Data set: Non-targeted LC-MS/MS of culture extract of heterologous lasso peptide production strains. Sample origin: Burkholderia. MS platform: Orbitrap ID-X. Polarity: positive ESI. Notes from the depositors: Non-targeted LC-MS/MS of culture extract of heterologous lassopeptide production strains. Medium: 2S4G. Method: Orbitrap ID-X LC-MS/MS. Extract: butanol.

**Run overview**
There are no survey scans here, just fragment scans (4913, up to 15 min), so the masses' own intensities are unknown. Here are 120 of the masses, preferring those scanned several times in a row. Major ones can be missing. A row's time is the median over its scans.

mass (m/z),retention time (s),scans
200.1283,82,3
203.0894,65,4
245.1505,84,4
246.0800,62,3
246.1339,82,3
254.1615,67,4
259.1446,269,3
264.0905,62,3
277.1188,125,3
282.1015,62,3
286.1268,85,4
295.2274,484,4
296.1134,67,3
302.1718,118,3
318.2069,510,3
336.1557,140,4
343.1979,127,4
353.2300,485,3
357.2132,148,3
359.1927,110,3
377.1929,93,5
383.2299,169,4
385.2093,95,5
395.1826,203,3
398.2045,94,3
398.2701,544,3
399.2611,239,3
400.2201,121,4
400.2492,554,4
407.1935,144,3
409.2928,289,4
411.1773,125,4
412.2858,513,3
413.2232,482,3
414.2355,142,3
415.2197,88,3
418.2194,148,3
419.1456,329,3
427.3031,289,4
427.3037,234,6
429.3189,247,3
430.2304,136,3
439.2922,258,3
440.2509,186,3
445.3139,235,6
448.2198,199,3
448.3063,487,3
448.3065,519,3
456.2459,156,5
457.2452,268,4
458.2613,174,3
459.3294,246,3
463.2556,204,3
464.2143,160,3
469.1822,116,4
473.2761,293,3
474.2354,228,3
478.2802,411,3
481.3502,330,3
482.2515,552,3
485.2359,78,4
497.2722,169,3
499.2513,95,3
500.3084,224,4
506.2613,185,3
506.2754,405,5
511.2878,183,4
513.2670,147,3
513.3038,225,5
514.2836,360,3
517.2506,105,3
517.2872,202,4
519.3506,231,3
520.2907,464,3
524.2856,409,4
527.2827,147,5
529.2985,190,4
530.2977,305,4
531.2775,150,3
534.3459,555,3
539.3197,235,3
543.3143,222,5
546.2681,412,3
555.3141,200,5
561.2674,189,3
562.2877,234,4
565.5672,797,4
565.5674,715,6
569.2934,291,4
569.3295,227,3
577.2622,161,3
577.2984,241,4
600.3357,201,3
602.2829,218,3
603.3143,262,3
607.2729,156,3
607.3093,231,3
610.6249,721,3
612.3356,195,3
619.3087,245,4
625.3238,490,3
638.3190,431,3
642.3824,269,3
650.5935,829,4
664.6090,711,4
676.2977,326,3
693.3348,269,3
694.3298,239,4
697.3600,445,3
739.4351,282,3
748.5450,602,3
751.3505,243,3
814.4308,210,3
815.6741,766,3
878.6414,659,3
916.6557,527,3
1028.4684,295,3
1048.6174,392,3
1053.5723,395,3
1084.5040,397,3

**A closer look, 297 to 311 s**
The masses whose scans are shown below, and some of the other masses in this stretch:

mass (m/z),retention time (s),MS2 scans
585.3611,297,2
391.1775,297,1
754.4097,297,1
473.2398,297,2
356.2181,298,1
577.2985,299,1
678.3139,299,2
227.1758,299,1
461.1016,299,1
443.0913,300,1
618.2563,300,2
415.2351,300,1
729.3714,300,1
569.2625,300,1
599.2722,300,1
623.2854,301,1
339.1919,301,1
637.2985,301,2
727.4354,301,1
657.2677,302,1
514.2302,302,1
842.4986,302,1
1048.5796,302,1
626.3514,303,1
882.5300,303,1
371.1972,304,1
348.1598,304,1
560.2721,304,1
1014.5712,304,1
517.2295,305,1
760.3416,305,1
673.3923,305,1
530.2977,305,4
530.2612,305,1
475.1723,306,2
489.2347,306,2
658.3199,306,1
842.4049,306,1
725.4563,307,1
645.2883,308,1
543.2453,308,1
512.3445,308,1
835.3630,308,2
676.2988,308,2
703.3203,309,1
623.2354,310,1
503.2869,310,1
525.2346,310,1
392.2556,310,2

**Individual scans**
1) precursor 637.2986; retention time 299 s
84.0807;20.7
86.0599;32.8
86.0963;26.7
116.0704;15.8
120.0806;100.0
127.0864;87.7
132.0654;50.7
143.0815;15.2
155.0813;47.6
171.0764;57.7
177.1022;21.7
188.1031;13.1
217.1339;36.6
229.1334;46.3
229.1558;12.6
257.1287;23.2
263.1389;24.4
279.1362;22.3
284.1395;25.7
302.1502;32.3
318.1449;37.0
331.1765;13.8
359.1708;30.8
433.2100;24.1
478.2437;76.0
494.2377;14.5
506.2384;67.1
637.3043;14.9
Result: Ion C32H41N6O8+, likely [M+H]+ of C32H40N6O8; structure open.
Structure candidates for C32H40N6O8 [M+H]+, most likely first:
0.12 NCC(=O)N1CCCC1C(=O)NC(Cc1ccccc1)C(=O)NCC(=O)NC(Cc1ccccc1)C(=O)N1CC(O)CC1C(=O)O (in silico)
0.88 none of these

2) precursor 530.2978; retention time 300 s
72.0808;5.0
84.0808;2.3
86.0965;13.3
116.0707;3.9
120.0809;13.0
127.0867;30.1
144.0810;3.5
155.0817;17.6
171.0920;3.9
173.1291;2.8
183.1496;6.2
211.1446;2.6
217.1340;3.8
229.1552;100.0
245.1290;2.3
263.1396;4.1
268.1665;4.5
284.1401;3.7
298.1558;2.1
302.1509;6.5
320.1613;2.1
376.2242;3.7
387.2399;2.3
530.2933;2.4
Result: Ion C27H40N5O6+, likely [M+H]+ of C27H39N5O6; structure open.
Structure candidates for C27H39N5O6 [M+H]+, most likely first:
0.49 CCC(C)C(NC(=O)C1CCCN1C(=O)C(Cc1ccccc1)NC(=O)C1CCCN1C(=O)CN)C(=O)O
0.21 CC(C)CC(NC(=O)C1CCCN1C(=O)C(Cc1ccccc1)NC(=O)C1CCCN1C(=O)CN)C(=O)O
0.30 none of these

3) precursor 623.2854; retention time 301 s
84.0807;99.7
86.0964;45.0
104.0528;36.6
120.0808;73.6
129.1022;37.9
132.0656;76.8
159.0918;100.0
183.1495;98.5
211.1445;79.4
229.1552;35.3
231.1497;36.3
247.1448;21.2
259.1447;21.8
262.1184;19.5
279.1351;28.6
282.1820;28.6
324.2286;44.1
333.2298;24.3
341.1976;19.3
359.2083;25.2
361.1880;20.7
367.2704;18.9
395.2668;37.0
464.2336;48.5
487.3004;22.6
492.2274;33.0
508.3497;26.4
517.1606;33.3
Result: Small ions: 159.0918 C10H11N2+, 132.0656 C5H10NO3+, 120.0808 C8H10N+, 86.0964 C5H12N+, 84.0807 C5H10N+. Formula: undetermined. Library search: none.

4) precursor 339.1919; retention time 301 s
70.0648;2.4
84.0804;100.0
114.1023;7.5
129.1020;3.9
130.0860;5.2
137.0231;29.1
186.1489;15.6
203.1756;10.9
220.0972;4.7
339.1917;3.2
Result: Ion formula probably C17H27N2O5+.

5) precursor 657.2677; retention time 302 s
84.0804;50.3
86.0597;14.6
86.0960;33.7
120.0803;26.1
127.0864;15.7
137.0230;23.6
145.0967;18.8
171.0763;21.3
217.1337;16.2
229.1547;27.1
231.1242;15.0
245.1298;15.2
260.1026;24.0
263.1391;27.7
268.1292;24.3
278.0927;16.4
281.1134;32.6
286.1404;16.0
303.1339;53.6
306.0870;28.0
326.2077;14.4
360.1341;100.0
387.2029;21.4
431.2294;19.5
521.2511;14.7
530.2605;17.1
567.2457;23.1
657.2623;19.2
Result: Small ions: 171.0763 C7H11N2O3+, 145.0967 C6H13N2O2+, 120.0803 C8H10N+, 86.0960 C5H12N+, 84.0804 C5H10N+. Formula: undetermined. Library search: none.

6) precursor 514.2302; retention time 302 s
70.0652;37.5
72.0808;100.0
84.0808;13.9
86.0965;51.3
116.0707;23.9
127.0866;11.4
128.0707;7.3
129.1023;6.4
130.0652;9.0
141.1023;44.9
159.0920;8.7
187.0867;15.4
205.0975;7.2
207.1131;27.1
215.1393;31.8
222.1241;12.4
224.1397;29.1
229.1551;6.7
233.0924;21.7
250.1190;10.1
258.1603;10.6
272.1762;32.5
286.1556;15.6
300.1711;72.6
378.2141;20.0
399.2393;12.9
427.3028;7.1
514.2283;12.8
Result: Small ions: 141.1023 C7H13N2O+, 116.0707 C5H10NO2+, 86.0965 C5H12N+, 72.0808 C4H10N+, 70.0652 C4H8N+. Ranked ion formulas (unconfirmed): C25H32N5O7+ 0.21. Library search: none.

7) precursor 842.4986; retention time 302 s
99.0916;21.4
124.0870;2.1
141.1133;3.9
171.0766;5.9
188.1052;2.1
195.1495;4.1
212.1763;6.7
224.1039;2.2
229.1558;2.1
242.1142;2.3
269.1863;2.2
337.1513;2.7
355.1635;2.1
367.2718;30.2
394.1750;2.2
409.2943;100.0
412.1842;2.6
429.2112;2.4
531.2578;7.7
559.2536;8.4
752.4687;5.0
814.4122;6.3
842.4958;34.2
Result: Small ions: 171.0766 C7H11N2O3+, 99.0916 C5H11N2+. Formula: undetermined. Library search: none.

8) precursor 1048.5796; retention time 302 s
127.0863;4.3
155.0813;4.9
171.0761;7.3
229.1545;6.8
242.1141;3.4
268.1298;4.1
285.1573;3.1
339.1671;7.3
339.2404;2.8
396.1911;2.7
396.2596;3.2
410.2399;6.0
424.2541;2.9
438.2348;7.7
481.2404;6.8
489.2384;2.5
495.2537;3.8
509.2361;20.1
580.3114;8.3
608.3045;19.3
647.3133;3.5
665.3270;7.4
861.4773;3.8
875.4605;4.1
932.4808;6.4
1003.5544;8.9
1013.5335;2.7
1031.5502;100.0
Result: Precursor loses NH3 to 1031.5502. Ion formula probably C52H78N11O12+. This ion alone may not settle the call.

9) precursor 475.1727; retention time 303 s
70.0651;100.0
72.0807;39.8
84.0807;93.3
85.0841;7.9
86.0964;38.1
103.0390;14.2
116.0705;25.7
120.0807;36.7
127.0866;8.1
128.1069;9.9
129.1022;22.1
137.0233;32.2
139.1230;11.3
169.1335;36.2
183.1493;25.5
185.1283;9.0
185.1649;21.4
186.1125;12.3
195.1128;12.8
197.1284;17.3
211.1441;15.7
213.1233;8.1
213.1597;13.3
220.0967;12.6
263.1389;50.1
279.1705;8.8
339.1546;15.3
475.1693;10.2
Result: Small ions: 120.0807 C8H10N+, 86.0964 C5H12N+, 84.0807 C5H10N+, 72.0807 C4H10N+, 70.0651 C4H8N+. Ranked ion formulas (unconfirmed): C24H31N2O4S2+ 0.13; C23H27N2O9+ 0.11. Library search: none.

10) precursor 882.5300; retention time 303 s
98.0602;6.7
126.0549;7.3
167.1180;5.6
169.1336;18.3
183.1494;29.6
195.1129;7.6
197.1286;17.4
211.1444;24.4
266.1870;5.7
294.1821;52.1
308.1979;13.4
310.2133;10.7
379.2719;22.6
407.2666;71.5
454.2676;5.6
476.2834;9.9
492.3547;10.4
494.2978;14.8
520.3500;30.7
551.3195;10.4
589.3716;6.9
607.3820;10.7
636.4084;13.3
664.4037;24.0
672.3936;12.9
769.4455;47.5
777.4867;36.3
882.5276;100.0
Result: Small ions: 169.1336 C9H17N2O+, 167.1180 C9H15N2O+, 126.0549 C6H8NO2+, 98.0602 C5H8NO+. Formula: undetermined. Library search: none.

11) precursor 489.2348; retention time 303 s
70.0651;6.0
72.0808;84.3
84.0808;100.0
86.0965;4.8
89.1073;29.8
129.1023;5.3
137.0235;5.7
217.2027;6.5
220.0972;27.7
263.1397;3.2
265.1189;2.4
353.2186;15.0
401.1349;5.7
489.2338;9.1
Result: Likely Cepaciachelin, NCCCCNC(=O)C(CCCCNC(=O)c1cccc(O)c1O)NC(=O)c1cccc(O)c1O (C24H32N4O7, [M+H]+). Class: Benzene and substituted derivatives.
Structure candidates for C24H32N4O7 [M+H]+, most likely first:
0.73 Cepaciachelin, NCCCCNC(=O)C(CCCCNC(=O)c1cccc(O)c1O)NC(=O)c1cccc(O)c1O
0.27 none of these

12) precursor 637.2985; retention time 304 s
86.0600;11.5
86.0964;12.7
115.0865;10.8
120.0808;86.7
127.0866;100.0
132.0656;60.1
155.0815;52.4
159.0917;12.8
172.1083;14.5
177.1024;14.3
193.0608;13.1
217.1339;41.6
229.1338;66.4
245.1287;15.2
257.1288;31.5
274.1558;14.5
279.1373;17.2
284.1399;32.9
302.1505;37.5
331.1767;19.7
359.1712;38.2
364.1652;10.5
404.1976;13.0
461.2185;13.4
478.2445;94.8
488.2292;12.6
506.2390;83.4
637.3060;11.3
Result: Ion C32H41N6O8+, likely [M+H]+ of C32H40N6O8; structure open.
Structure candidates for C32H40N6O8 [M+H]+, most likely first:
0.12 NCC(=O)N1CCCC1C(=O)NC(Cc1ccccc1)C(=O)NCC(=O)NC(Cc1ccccc1)C(=O)N1CC(O)CC1C(=O)O (in silico)
0.88 none of these

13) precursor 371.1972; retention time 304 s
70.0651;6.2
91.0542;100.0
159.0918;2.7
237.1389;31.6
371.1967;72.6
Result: Ion formula probably C21H27N2O4+.

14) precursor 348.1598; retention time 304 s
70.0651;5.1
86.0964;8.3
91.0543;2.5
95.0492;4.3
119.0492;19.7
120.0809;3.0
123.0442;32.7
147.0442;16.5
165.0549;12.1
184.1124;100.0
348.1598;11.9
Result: Ion formula probably C22H22NO3+.

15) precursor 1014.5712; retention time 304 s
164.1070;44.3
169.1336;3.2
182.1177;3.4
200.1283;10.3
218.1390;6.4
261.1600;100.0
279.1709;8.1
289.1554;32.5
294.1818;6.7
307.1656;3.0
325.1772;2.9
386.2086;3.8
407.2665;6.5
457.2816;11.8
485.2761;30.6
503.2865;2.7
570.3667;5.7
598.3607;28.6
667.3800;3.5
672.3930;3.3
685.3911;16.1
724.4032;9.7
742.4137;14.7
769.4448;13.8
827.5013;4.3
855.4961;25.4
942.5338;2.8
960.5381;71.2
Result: Precursor loses 3 H2O to 960.5381. Small ions: 164.1070 C10H14NO+. Formula: undetermined. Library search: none.

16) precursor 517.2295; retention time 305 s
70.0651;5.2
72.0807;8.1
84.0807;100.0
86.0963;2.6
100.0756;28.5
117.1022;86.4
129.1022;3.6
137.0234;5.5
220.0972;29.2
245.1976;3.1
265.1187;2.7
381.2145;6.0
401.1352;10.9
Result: Ion C25H33N4O8+, likely [M+H]+ of C25H32N4O8; structure open.
Structure candidates for C25H32N4O8 [M+H]+, most likely first:
0.05 CC(=O)NCCCNC(=O)C(CCCCNC(=O)c1cccc(O)c1O)NC(=O)c1cccc(O)c1O (in silico)
0.05 O=CNCCCCNC(=O)C(CCCCNC(=O)c1cccc(O)c1O)NC(=O)c1cccc(O)c1O (in silico)
0.90 none of these

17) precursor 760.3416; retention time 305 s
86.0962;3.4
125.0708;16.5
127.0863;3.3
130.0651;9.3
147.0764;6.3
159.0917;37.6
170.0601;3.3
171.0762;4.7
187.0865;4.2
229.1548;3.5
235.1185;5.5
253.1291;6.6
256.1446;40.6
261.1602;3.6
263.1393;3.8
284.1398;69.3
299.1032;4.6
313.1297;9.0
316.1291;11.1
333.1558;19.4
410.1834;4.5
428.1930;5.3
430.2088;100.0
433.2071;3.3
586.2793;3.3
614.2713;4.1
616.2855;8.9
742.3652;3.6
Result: Ion C37H46N9O9+, likely [M+H]+ of C37H45N9O9; structure open.

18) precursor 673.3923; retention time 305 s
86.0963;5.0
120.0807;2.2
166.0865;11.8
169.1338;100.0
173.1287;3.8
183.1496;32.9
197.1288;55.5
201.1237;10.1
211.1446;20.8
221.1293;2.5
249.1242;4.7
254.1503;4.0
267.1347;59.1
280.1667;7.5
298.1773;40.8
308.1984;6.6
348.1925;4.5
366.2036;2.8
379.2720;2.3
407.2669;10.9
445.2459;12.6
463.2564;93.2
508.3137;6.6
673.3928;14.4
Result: Ion C34H53N6O8+, likely [M+H]+ of C34H52N6O8; structure open. Class: Polypeptides.

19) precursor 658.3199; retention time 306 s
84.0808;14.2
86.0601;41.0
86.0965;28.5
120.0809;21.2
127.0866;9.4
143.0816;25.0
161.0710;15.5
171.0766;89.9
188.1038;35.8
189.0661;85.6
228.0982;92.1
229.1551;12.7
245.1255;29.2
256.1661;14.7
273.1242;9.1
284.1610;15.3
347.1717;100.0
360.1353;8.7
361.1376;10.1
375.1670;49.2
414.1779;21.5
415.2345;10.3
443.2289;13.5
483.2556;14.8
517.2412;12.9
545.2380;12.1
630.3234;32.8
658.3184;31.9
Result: Ion C31H44N7O9+, likely [M+H]+ of C31H43N7O9; structure open. Class: Carboxylic acids and derivatives.

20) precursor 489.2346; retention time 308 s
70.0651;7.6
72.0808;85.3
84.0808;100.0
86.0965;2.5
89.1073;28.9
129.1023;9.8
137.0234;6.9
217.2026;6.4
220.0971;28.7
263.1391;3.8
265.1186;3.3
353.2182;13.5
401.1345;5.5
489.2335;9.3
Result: Likely Cepaciachelin, NCCCCNC(=O)C(CCCCNC(=O)c1cccc(O)c1O)NC(=O)c1cccc(O)c1O (C24H32N4O7, [M+H]+).
Structure candidates for C24H32N4O7 [M+H]+, most likely first:
0.73 Cepaciachelin, NCCCCNC(=O)C(CCCCNC(=O)c1cccc(O)c1O)NC(=O)c1cccc(O)c1O
0.27 none of these

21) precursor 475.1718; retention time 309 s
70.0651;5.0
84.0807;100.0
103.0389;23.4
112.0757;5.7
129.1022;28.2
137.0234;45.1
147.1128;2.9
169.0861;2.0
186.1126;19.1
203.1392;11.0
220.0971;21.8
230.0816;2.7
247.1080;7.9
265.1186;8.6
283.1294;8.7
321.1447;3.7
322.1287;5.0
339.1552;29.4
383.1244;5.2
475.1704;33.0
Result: Ion formula C23H27N2O9+; adduct and structure open. This ion alone may not settle the call.

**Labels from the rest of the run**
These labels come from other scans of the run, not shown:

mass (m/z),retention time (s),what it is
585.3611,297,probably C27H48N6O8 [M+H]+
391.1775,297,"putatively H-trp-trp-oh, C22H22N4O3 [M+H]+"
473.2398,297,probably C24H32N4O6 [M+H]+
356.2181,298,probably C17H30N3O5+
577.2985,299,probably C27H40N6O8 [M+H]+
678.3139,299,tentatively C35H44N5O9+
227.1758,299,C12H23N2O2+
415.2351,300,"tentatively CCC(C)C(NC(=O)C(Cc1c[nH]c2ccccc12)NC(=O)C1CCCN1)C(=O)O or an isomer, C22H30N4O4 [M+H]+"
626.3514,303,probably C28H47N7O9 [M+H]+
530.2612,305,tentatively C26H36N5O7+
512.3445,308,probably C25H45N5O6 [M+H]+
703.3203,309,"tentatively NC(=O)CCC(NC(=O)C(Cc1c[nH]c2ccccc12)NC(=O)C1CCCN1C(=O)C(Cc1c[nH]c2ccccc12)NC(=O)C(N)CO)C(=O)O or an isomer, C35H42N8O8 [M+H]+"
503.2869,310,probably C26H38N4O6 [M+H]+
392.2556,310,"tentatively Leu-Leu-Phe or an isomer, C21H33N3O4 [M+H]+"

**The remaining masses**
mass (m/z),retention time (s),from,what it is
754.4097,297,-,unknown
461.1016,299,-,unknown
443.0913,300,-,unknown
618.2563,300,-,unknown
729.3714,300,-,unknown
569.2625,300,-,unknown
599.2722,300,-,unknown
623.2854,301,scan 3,unknown
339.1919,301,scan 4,tentatively C17H27N2O5+
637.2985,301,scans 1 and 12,probably C32H40N6O8 [M+H]+
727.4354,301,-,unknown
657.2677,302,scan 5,unknown
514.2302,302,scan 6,unknown
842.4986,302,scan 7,unknown
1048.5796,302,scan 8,tentatively C52H78N11O12+
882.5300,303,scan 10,unknown
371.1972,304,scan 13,tentatively C21H27N2O4+
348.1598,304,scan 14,tentatively C22H22NO3+
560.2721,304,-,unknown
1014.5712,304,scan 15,unknown
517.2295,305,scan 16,probably C25H32N4O8 [M+H]+
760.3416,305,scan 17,probably C37H45N9O9 [M+H]+
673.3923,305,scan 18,probably C34H52N6O8 [M+H]+
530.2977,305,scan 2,probably C27H39N5O6 [M+H]+
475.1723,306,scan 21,probably C23H27N2O9+
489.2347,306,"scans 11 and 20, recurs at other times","likely Cepaciachelin, C24H32N4O7 [M+H]+ (perhaps background, or a peak's tail)"
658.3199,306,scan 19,probably C31H43N7O9 [M+H]+
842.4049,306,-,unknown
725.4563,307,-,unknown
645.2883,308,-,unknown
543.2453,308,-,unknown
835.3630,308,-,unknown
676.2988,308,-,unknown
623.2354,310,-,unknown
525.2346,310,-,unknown